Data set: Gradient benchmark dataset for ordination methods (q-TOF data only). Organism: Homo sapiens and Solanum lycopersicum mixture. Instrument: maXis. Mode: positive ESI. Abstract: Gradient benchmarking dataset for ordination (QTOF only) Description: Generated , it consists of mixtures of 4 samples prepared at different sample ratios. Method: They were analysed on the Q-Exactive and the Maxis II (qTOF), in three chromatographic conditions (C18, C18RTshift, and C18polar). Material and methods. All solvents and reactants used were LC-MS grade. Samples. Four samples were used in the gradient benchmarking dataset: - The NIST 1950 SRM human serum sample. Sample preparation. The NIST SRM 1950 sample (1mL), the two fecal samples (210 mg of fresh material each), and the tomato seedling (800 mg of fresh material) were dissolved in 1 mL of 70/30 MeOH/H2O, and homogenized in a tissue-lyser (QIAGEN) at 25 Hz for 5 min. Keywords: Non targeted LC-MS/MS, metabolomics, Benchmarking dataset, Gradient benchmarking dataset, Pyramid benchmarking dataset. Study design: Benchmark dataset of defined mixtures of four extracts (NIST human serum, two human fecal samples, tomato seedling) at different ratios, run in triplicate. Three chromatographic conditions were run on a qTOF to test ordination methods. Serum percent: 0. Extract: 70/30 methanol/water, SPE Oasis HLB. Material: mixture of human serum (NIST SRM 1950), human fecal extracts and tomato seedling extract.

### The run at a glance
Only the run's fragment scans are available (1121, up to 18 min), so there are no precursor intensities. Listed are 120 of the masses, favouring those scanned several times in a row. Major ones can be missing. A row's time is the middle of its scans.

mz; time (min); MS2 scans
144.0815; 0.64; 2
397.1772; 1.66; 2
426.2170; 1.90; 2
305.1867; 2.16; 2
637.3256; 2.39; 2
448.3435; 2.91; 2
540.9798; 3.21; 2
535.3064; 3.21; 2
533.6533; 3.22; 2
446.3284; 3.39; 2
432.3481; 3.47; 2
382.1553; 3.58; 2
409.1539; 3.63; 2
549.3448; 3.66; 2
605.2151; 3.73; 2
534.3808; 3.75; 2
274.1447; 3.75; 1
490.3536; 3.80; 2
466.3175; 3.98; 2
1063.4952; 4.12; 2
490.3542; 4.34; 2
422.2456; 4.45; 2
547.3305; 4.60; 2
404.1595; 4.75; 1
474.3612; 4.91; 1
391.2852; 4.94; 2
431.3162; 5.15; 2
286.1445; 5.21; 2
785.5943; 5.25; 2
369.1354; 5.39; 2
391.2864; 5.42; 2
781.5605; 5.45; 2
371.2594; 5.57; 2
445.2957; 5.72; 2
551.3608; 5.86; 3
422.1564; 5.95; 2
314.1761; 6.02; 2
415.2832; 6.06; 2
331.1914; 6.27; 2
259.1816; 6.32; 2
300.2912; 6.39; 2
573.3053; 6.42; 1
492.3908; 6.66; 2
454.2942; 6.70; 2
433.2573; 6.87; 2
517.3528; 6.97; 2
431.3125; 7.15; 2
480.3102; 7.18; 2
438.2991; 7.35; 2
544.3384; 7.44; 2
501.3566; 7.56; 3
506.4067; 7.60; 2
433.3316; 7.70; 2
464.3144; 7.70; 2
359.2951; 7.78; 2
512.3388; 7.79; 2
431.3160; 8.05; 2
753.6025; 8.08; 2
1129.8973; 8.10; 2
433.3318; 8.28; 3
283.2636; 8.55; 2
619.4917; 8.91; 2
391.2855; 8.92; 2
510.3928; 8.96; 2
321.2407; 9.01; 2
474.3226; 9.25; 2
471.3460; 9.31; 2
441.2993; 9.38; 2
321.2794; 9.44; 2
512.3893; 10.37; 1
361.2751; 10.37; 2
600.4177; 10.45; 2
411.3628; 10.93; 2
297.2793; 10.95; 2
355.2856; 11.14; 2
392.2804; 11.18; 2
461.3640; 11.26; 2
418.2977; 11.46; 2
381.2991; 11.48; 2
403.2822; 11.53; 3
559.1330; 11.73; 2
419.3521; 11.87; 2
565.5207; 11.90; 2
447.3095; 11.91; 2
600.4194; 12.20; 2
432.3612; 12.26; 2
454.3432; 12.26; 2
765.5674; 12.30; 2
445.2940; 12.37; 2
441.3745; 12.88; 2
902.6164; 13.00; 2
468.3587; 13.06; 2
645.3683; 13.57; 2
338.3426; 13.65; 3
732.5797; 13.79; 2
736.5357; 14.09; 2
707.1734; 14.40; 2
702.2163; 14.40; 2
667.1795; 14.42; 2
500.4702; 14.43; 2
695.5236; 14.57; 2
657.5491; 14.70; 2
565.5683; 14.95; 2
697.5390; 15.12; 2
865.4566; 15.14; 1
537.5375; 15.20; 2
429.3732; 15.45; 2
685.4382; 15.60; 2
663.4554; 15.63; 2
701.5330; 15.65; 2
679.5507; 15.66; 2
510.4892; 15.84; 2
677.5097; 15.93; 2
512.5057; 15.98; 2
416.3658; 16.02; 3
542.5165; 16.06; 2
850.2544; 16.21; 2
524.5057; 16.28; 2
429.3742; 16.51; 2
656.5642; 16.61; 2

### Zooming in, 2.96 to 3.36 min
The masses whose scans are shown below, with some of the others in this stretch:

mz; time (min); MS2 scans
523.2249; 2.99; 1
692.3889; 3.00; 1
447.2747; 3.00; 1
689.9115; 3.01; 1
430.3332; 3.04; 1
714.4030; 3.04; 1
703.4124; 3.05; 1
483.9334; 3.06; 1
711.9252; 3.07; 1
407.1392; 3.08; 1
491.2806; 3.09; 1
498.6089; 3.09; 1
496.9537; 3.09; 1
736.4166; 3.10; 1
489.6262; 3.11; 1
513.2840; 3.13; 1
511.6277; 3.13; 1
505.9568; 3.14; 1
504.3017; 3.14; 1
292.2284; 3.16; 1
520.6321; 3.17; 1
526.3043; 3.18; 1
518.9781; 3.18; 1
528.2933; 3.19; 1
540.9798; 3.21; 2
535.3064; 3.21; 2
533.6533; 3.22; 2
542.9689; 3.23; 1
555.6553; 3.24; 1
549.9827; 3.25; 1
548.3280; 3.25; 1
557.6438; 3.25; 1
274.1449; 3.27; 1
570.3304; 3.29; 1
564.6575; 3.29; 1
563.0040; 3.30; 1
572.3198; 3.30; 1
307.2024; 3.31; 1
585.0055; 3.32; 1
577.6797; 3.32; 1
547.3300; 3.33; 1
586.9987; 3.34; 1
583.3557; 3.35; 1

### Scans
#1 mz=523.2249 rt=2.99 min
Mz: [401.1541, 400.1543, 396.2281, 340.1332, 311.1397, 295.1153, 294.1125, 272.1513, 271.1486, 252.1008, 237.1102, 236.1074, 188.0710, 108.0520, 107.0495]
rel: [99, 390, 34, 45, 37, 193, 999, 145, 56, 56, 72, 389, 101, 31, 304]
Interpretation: Tentative composition C32H31N2O5+.
Peak assignments:
  m/z 107.0495 C7H7O+
  m/z 188.0710 C11H10NO2+
  m/z 236.1074 C16H14NO+
  m/z 252.1008 C16H14NO2+
  m/z 271.1486 C21H19+
  m/z 272.1513 C16H20N2O2+•
  m/z 294.1125 C18H16NO3+
  m/z 340.1332 C23H18NO2+
  m/z 400.1543 C25H22NO4+
  m/z 401.1541 C29H21O2+

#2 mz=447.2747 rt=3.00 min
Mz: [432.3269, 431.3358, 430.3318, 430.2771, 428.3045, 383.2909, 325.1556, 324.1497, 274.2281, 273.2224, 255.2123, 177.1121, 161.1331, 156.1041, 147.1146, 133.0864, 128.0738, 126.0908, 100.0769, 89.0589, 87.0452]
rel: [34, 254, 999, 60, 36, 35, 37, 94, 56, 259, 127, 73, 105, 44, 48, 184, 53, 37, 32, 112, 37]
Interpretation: By mass alone: 161.1331 C12H17+, 133.0864 C6H13O3+, 89.0589 C4H9O2+. Possible markers: 133.0864 (polyethylene glycol unit). No formula scored well. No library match.

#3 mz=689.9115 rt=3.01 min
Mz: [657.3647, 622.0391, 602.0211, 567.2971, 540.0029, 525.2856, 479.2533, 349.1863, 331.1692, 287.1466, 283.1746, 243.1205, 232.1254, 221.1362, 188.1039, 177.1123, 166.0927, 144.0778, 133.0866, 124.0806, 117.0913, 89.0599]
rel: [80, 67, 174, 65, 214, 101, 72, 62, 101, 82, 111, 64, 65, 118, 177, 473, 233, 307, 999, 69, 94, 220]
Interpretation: By mass alone: 133.0866 C6H13O3+, 117.0913 C6H13O2+, 89.0599 C4H9O2+. Possible markers: 133.0866 (polyethylene glycol unit), 89.0599 (polyethylene glycol unit). No formula scored well. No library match.

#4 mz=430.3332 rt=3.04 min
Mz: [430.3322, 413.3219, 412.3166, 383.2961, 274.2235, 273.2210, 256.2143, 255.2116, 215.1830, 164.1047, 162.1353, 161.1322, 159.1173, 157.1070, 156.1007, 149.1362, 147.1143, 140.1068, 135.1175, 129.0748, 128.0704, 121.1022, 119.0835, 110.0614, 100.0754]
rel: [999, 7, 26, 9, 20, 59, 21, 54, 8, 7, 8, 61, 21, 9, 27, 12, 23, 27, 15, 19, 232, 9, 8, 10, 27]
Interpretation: Ion C27H44NO3+, likely [M+H]+ of C27H43NO3; structure open. Likely class: Steroids and steroid derivatives.
Peak assignments:
  m/z 100.0754 C5H10NO+
  m/z 128.0704 C6H10NO2+
  m/z 135.1175 C10H15+
  m/z 140.1068 C8H14NO+
  m/z 159.1173 C12H15+
  m/z 161.1322 C12H17+
  m/z 255.2116 C19H27+
  m/z 273.2210 C19H29O+
  m/z 383.2961 C26H39O2+ (CH5NO lost)
  m/z 430.3322 precursor

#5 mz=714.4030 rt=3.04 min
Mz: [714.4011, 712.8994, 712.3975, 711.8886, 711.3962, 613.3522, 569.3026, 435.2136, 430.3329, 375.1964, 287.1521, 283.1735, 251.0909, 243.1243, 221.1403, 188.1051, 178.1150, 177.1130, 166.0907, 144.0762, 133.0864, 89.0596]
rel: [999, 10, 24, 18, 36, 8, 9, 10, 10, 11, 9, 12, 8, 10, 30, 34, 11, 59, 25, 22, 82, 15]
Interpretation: By mass alone: 144.0762 C5H10N3O2+, 133.0864 C6H13O3+, 89.0596 C4H9O2+. Possible markers: 133.0864 (polyethylene glycol unit), 89.0596 (polyethylene glycol unit). No formula scored well. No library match.

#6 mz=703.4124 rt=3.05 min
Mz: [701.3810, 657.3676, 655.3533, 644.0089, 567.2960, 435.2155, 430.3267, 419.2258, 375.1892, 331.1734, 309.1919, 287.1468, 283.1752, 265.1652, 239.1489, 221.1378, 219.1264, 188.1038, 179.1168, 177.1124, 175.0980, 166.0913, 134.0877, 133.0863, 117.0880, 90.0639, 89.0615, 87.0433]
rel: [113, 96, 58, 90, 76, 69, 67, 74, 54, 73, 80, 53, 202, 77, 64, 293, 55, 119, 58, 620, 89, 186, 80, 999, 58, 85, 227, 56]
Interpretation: By mass alone: 133.0863 C6H13O3+, 87.0433 C4H7O2+. Possible markers: 133.0863 (polyethylene glycol unit). No formula scored well. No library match.

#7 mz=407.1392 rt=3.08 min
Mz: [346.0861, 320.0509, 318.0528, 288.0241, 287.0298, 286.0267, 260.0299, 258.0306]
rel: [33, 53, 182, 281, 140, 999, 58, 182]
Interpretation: [M+H]+ of C20H23ClN2O5: Amlodipine metabolite M9, CCOC(=O)c1c(COCCN)nc(C)c(C(=O)OC)c1-c1ccccc1Cl. Some main peaks are unassigned, so the spectrum may be mixed.

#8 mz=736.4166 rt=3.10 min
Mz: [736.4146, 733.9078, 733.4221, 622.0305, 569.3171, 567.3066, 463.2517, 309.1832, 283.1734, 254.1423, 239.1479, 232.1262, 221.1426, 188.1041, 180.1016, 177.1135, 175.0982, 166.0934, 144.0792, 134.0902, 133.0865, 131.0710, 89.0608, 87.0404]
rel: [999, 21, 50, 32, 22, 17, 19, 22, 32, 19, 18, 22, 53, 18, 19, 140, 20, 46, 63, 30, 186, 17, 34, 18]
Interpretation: By mass alone: 133.0865 C6H13O3+, 131.0710 C6H11O3+. Possible markers: 133.0865 (polyethylene glycol unit). No formula scored well. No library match.

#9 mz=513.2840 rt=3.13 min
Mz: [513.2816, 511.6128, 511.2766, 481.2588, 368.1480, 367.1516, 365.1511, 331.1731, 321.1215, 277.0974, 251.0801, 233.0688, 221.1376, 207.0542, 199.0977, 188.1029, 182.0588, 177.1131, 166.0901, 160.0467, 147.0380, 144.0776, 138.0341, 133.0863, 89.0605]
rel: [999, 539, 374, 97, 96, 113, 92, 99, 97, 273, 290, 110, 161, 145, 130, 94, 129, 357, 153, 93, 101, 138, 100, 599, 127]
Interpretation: Mass differences fit CH4O to 481.2588. By mass alone: 133.0863 C6H13O3+, 89.0605 C4H9O2+. Possible markers: 133.0863 (polyethylene glycol unit), 89.0605 (polyethylene glycol unit). No formula scored well. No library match.

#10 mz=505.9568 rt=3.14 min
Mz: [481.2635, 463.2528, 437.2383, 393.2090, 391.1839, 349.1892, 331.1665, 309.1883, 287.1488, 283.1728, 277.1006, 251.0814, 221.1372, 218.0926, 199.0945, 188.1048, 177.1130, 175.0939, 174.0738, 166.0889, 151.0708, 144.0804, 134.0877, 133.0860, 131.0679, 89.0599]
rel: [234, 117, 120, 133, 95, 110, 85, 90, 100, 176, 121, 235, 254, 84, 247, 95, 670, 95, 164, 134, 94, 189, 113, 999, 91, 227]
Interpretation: By mass alone: 144.0804 C10H10N+, 89.0599 C4H9O2+. Possible markers: 89.0599 (polyethylene glycol unit). No formula scored well. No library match.

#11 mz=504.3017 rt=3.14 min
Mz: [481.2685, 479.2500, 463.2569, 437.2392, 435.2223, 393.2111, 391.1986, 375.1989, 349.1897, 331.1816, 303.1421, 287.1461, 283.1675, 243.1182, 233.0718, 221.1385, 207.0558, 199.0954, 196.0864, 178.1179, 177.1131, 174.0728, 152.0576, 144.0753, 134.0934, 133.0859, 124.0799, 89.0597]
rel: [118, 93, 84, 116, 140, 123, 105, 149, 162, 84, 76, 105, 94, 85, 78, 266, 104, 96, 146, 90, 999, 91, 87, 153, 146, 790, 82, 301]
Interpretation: Ion C21H46NO12+, likely [M+NH4]+ of C21H42O12; structure open. This scan alone may not settle the call.
Peak assignments:
  m/z 89.0597 C4H9O2+
  m/z 133.0859 C6H13O3+
  m/z 177.1131 C8H17O4+
  m/z 221.1385 C10H21O5+
  m/z 243.1182 C19H15+
  m/z 391.1986 C18H31O9+
  m/z 393.2111 C18H33O9+
  m/z 437.2392 C20H37O10+
Candidates for C21H42O12 [M+NH4]+, with the chance of each:
  COC(=O)COCCOCCOCCOCCOCCOCCOCCOCCOCCO 0.23
  O=C(O)CCOCCOCCOCCOCCOCCOCCOCCOCCOCCO 0.19
  not listed 0.58

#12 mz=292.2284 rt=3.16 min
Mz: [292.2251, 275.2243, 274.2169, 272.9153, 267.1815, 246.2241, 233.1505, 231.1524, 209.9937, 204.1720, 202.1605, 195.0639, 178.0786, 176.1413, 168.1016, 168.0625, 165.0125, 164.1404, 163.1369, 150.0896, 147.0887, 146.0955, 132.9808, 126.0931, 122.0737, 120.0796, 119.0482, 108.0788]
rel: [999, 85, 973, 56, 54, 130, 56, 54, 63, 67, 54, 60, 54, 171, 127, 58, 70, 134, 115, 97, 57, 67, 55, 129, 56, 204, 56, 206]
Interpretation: Mass differences fit H2O to 274.2169. Candidate ion formulas, none certain: C18H30NO2+, score 0.52. The first would be C18H29NO2 as [M+H]+. Assuming C18H30NO2+: fragments: 274.2169 C18H28NO+, 168.1016 C9H14NO2+. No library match.

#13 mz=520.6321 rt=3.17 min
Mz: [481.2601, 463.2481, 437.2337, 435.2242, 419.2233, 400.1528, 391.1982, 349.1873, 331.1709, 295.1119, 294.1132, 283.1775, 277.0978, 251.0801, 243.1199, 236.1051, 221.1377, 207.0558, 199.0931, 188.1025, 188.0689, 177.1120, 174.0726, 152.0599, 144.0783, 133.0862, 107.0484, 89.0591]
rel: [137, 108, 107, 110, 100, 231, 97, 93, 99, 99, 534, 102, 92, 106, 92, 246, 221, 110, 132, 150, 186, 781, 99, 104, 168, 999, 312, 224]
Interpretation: By mass alone: 133.0862 C6H13O3+, 89.0591 C4H9O2+. Possible markers: 133.0862 (polyethylene glycol unit), 89.0591 (polyethylene glycol unit). No formula scored well. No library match.

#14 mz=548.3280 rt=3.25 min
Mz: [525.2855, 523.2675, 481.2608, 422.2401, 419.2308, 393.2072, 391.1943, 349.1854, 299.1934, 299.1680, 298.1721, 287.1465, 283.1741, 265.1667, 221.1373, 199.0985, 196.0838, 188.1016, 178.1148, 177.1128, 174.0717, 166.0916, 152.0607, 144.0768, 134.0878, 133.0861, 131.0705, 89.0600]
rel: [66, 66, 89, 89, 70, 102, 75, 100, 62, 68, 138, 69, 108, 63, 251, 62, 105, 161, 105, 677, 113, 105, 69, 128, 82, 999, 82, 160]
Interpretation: By mass alone: 144.0768 C5H10N3O2+, 133.0861 C6H13O3+, 131.0705 C6H11O3+, 89.0600 C4H9O2+. Possible markers: 133.0861 (polyethylene glycol unit), 89.0600 (polyethylene glycol unit). No formula scored well. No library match.

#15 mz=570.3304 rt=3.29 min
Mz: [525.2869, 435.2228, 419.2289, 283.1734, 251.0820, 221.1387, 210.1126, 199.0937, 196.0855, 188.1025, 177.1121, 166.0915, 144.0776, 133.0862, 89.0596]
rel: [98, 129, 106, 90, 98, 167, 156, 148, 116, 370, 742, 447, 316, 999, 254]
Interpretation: By mass alone: 133.0862 C6H13O3+, 89.0596 C4H9O2+. Possible markers: 133.0862 (polyethylene glycol unit), 89.0596 (polyethylene glycol unit). No formula scored well. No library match.

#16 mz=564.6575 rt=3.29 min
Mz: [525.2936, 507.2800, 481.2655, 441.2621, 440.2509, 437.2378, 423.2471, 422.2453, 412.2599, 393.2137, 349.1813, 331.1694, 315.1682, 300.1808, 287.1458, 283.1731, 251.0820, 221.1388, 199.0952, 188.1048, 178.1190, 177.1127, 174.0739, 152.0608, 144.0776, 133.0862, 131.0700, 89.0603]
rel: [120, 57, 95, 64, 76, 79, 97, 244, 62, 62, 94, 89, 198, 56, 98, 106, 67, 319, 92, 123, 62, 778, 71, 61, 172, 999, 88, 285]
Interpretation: By mass alone: 133.0862 C6H13O3+, 89.0603 C4H9O2+. Possible markers: 133.0862 (polyethylene glycol unit), 89.0603 (polyethylene glycol unit). No formula scored well. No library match.

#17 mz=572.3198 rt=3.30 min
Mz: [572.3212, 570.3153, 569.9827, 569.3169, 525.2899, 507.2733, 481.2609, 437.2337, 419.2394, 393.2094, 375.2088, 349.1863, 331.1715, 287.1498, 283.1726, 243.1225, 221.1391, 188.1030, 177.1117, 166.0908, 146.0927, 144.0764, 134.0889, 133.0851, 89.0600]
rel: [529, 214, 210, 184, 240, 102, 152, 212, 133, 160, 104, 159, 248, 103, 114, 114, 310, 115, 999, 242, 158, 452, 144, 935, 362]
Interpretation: Tentative composition C30H47NNaO8+. This ion alone may not settle the call.

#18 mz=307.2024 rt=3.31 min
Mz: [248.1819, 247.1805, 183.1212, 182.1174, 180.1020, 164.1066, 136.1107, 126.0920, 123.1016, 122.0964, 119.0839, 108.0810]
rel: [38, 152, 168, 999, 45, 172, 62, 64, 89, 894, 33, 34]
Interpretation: Tentative composition C17H27N2O3+.
Peak assignments:
  m/z 122.0964 C8H12N+
  m/z 126.0920 C7H12NO+
  m/z 164.1066 C10H14NO+
  m/z 180.1020 C10H14NO2+
  m/z 182.1174 C10H16NO2+
  m/z 247.1805 C15H23N2O+ (C2H4O2 lost)

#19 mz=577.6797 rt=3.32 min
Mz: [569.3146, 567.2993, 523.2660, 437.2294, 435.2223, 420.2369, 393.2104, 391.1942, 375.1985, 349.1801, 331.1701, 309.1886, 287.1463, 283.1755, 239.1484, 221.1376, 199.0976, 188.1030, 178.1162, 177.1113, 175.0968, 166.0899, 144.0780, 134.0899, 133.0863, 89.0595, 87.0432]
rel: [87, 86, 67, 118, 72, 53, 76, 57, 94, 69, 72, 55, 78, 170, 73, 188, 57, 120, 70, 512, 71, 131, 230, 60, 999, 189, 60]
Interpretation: By mass alone: 133.0863 C6H13O3+, 89.0595 C4H9O2+. Possible markers: 133.0863 (polyethylene glycol unit), 89.0595 (polyethylene glycol unit). No formula scored well. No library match.

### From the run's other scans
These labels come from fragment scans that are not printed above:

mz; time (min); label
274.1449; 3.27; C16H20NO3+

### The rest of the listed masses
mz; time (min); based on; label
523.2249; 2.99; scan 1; tentatively C32H31N2O5+
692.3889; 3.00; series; likely a PEG-type polymer or detergent, in a series 44.026 Da apart in neutral mass
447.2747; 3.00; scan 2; unlabelled
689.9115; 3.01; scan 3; unlabelled
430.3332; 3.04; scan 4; probably C27H43NO3 [M+H]+
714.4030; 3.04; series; likely a PEG-type polymer or detergent, in a series 44.026 Da apart in neutral mass
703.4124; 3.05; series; likely a PEG-type polymer or detergent, in a series 44.026 Da apart in neutral mass
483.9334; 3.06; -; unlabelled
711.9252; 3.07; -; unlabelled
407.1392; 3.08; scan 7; likely Amlodipine metabolite M9, C20H23ClN2O5 [M+H]+ (the spectrum may be mixed)
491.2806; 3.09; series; likely a PEG-type polymer or detergent, in a series 44.026 Da apart in neutral mass
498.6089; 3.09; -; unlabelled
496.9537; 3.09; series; likely a PEG-type polymer or detergent, in a series 44.026 Da apart in neutral mass
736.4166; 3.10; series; likely a PEG-type polymer or detergent, in a series 44.026 Da apart in neutral mass
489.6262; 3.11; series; likely a PEG-type polymer or detergent, in a series 44.026 Da apart in neutral mass
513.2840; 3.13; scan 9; unlabelled
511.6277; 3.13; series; likely a PEG-type polymer or detergent, in a series 44.026 Da apart in neutral mass
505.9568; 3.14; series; likely a PEG-type polymer or detergent, in a series 44.026 Da apart in neutral mass
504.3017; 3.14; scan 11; probably C21H42O12 [M+NH4]+, in a PEG-type series, so probably a contaminant
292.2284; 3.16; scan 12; unlabelled
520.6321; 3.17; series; likely a PEG-type polymer or detergent, in a series 44.026 Da apart in neutral mass
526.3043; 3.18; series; likely a PEG-type polymer or detergent, in a series 44.026 Da apart in neutral mass
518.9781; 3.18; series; likely a PEG-type polymer or detergent, in a series 44.026 Da apart in neutral mass
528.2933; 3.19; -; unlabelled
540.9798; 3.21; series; likely a PEG-type polymer or detergent, in a series 44.026 Da apart in neutral mass
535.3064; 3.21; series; likely a PEG-type polymer or detergent, in a series 44.026 Da apart in neutral mass
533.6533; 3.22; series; likely a PEG-type polymer or detergent, in a series 44.026 Da apart in neutral mass
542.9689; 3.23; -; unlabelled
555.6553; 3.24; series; likely a PEG-type polymer or detergent, in a series 44.026 Da apart in neutral mass
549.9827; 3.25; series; likely a PEG-type polymer or detergent, in a series 44.026 Da apart in neutral mass
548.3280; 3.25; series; likely a PEG-type polymer or detergent, in a series 44.026 Da apart in neutral mass
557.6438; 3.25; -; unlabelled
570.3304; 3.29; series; likely a PEG-type polymer or detergent, in a series 44.026 Da apart in neutral mass
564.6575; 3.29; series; likely a PEG-type polymer or detergent, in a series 44.026 Da apart in neutral mass
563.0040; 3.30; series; likely a PEG-type polymer or detergent, in a series 44.026 Da apart in neutral mass
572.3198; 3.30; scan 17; tentatively C30H47NNaO8+
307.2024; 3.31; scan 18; tentatively C17H27N2O3+
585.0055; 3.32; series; likely a PEG-type polymer or detergent, in a series 44.026 Da apart in neutral mass
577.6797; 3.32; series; likely a PEG-type polymer or detergent, in a series 44.026 Da apart in neutral mass
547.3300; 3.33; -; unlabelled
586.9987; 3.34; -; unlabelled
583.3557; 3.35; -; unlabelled